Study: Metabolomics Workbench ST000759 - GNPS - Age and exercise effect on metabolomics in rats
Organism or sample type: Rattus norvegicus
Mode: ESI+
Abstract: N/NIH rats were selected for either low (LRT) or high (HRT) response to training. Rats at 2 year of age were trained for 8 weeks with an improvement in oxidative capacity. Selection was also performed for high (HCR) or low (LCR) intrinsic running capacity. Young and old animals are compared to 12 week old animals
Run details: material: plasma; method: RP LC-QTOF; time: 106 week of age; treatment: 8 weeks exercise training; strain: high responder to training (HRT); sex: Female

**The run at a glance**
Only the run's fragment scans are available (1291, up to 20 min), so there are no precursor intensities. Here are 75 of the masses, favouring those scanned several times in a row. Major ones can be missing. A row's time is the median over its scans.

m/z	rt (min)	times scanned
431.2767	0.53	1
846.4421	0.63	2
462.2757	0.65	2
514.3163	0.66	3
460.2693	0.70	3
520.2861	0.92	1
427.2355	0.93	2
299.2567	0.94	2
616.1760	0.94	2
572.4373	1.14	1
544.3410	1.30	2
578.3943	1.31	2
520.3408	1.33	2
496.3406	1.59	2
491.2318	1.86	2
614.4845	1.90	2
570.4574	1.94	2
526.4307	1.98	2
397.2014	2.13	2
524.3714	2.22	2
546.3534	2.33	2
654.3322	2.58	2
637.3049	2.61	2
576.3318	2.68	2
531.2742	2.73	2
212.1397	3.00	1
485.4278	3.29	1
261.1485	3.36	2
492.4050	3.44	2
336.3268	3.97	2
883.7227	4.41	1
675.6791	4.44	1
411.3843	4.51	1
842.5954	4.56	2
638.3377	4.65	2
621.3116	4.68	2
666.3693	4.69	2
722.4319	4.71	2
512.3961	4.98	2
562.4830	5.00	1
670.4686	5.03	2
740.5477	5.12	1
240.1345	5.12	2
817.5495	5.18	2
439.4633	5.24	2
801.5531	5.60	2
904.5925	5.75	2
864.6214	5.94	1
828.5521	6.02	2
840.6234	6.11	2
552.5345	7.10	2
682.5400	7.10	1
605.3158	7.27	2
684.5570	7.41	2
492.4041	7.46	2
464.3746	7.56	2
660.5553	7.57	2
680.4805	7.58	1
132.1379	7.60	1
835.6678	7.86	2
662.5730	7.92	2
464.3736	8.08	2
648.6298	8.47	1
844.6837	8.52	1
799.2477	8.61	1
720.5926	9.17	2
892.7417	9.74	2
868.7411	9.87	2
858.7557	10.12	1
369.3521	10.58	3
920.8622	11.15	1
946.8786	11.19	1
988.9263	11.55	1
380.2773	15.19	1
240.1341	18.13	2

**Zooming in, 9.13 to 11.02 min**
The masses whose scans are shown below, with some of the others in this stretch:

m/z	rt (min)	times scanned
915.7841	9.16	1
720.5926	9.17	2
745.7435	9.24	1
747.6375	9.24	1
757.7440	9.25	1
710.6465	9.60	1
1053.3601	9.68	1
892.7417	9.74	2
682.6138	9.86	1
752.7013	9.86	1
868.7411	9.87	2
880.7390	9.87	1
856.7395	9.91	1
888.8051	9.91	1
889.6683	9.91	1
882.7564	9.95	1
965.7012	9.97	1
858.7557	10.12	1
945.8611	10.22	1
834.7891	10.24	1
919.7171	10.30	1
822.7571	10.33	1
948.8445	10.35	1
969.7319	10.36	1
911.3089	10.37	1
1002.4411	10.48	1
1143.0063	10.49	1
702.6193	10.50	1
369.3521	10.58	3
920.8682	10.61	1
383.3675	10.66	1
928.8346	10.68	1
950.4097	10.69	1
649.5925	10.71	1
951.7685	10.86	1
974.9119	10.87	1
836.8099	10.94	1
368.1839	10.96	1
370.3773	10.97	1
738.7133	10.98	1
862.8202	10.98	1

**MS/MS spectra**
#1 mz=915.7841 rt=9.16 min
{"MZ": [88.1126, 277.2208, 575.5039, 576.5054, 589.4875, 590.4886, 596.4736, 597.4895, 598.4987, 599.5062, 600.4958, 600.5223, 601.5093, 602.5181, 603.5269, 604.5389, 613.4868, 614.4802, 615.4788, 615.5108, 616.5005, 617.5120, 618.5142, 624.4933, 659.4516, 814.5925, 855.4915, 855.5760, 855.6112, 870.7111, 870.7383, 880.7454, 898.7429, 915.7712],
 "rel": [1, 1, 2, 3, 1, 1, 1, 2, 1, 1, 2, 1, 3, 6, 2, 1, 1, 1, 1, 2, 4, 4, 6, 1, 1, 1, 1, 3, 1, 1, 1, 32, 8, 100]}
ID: Best ion formula, uncertain: C57H104NO7+. The selected precursor is its M+1 isotope peak.

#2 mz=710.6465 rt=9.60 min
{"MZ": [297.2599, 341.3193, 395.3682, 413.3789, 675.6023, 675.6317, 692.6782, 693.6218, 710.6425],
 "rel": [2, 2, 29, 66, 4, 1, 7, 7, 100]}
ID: Best ion formula, uncertain: C47H84NO3+.
Annotated peaks:
  395.3682 C29H47+
  413.3789 C29H49O+
  693.6218 C47H81O3+ loss of NH3
  710.6425 C47H84NO3+ (precursor)

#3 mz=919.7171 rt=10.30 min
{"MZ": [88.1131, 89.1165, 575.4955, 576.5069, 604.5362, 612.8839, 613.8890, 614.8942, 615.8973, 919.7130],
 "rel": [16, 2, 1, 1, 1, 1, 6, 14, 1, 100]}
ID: Best ion formula, uncertain: C57H100KO6+. This ion alone may not settle the call.

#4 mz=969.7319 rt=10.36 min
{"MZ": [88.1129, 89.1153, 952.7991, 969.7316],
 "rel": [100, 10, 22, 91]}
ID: Ion formula C61H102KO6+; adduct and structure open. This ion alone may not settle the call.

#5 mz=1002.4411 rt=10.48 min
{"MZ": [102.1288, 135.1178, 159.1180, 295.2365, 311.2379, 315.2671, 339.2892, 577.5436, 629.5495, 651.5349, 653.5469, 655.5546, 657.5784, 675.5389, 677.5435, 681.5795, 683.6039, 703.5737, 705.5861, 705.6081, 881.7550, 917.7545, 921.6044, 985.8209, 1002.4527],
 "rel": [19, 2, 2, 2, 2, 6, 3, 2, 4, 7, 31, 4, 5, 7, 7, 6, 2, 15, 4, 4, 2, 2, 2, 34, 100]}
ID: Fragments with one fitting formula: 135.1178 C10H15+, 102.1288 C6H16N+. No formula scored well. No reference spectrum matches.

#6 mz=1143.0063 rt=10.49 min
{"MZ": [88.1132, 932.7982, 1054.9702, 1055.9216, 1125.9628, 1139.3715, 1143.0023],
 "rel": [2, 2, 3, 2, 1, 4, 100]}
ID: Best ion formula, uncertain: C75H132NO6+.

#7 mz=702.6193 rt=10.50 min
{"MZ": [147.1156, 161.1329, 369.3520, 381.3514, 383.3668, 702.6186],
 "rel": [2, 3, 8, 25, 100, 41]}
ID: Tentatively SE 28:1/20:5, CCC=CCC=CCC=CCC=CCC=CCCCC(=O)OC1CCC2(C)C(=CCC3C2CCC2(C)C(C(C)CCC(C)C(C)C)CCC32)C1 or a related isomer (C48H76O2, [M+NH4]+).
Annotated peaks:
  369.3520 C27H45+
  381.3514 C28H45+
  383.3668 C28H47+
  702.6186 C48H80NO2+ (precursor)

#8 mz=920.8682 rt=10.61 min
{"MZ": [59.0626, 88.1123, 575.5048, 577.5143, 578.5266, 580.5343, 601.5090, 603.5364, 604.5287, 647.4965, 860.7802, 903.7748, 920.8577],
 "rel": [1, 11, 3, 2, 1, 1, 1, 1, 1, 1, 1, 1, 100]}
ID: Best ion formula, uncertain: C58H114NO6+. A better scan would help confirm this.
Annotated peaks:
  580.5343 C36H70NO4+
  860.7802 C55H104O6+•
  920.8577 C58H114NO6+ (precursor)

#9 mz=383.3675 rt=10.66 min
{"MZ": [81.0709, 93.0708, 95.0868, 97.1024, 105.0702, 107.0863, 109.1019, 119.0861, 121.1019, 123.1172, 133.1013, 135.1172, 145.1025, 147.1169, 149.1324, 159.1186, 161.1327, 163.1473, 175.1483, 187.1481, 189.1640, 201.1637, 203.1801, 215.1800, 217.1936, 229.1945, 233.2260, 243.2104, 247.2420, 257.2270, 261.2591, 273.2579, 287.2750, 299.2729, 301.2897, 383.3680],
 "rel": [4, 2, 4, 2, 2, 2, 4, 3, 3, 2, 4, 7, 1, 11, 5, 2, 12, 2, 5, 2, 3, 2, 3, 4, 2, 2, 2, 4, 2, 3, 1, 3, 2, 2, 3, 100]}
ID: Ion formula C28H47+; adduct and structure open.
Annotated peaks:
  81.0709 C6H9+
  93.0708 C7H9+
  105.0702 C8H9+
  107.0863 C8H11+
  109.1019 C8H13+
  119.0861 C9H11+
  121.1019 C9H13+
  123.1172 C9H15+
  133.1013 C10H13+
  135.1172 C10H15+
  147.1169 C11H15+
  149.1324 C11H17+
  161.1327 C12H17+
  163.1473 C12H19+
  175.1483 C13H19+
  187.1481 C14H19+
  189.1640 C14H21+
  201.1637 C15H21+
  203.1801 C15H23+
  215.1800 C16H23+
  229.1945 C17H25+
  233.2260 C17H29+
  243.2104 C18H27+
  247.2420 C18H31+
  257.2270 C19H29+
  261.2591 C19H33+
  273.2579 C20H33+
  287.2750 C21H35+ loss of C7H12
  299.2729 C22H35+ loss of C6H12
  301.2897 C22H37+ loss of C6H10
  383.3680 C28H47+ (precursor)

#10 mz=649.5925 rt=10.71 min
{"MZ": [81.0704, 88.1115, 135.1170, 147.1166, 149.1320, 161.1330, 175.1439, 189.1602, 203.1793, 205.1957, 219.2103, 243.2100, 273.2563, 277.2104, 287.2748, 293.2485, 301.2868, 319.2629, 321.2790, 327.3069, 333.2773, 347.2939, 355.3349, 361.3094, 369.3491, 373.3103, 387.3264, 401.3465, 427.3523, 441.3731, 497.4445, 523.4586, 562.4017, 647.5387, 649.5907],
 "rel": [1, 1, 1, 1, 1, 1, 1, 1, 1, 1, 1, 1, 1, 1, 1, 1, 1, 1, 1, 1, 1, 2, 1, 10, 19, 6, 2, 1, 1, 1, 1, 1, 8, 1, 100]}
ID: Ion formula C45H77O2+; adduct and structure open.

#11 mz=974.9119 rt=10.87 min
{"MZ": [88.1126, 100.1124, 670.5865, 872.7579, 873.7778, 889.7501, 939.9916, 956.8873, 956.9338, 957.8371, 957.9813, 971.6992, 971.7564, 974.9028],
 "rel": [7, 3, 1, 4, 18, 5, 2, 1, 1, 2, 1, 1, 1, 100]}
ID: Fragments with one fitting formula: 100.1124 C6H14N+, 88.1126 C5H14N+. No formula scored well. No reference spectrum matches.

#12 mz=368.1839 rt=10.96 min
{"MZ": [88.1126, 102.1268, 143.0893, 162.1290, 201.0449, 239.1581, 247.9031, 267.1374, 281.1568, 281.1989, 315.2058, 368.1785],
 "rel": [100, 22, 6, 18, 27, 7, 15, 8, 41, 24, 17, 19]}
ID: Fragments with one fitting formula: 162.1290 C11H16N+, 102.1268 C6H16N+, 88.1126 C5H14N+. No formula scored well. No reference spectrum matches.

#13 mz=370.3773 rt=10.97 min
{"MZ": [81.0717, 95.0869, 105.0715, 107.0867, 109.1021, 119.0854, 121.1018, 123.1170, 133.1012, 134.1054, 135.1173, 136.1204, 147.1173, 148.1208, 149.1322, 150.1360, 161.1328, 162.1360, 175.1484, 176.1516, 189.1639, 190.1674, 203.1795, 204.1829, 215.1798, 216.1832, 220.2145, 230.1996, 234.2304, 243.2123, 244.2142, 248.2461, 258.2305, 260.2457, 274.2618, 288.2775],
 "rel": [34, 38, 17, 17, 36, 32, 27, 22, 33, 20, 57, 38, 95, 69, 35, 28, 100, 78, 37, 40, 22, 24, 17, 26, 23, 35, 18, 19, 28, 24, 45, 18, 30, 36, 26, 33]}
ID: Fragments with one fitting formula: 161.1328 C12H17+, 149.1322 C11H17+, 147.1173 C11H15+, 135.1173 C10H15+, 133.1012 C10H13+, 123.1170 C9H15+, 121.1018 C9H13+, 119.0854 C9H11+, 109.1021 C8H13+, 107.0867 C8H11+. No formula scored well. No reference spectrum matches.

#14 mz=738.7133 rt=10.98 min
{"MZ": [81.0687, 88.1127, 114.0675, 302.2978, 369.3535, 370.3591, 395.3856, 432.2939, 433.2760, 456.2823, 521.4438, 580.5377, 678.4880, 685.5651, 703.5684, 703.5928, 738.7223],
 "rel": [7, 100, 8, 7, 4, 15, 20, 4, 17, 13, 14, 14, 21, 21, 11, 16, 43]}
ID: Best ion formula, uncertain: C50H92NO2+.

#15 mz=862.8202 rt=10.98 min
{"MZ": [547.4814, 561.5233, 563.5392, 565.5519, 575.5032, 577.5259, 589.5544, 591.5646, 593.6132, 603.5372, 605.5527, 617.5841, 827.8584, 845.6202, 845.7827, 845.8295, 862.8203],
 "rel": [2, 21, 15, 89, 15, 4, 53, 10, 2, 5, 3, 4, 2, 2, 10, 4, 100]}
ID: Best ion formula, uncertain: C55H108NO5+. This ion alone may not settle the call.

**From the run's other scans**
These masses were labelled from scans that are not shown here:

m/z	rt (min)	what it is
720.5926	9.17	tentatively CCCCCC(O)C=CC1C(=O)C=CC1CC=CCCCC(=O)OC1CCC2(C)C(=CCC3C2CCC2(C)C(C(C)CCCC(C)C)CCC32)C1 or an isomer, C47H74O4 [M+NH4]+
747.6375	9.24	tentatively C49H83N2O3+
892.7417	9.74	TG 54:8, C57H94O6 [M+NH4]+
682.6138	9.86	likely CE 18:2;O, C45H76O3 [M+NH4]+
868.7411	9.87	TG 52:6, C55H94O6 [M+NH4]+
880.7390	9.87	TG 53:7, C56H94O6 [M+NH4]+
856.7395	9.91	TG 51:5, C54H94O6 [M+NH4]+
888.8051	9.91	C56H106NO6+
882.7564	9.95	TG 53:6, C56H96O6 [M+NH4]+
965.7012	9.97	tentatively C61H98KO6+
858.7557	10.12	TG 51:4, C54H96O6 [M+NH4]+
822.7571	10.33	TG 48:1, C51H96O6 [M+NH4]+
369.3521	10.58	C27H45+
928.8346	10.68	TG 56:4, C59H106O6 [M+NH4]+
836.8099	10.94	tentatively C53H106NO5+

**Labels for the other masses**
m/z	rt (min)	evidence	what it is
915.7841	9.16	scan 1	perhaps an isotope peak of C57H104NO7+
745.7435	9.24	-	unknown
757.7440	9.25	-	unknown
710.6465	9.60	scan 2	tentatively C47H84NO3+
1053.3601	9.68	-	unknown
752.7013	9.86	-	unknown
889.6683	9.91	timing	probably [M+K]+ of the molecule that gives 868.7411 (TG 52:6)
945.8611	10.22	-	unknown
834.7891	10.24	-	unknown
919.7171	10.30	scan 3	tentatively C57H100KO6+
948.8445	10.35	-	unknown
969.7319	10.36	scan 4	probably C61H102KO6+
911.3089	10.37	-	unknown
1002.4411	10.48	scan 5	unknown
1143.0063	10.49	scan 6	tentatively C75H132NO6+
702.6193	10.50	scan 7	tentatively SE 28:1/20:5 or an isomer, C48H76O2 [M+NH4]+
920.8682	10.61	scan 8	tentatively C58H114NO6+
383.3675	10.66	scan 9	C28H47+
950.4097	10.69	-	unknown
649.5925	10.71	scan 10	probably C45H77O2+
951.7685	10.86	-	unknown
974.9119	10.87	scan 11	unknown
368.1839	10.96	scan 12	unknown
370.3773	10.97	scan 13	unknown
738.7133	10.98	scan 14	tentatively C50H92NO2+
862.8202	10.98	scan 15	tentatively C55H108NO5+

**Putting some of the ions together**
- At 9.87 min, 2 masses probably come from one molecule, TG 52:6 (C55H94O6): 868.7411 [M+NH4]+ and 889.6683 [M+K]+.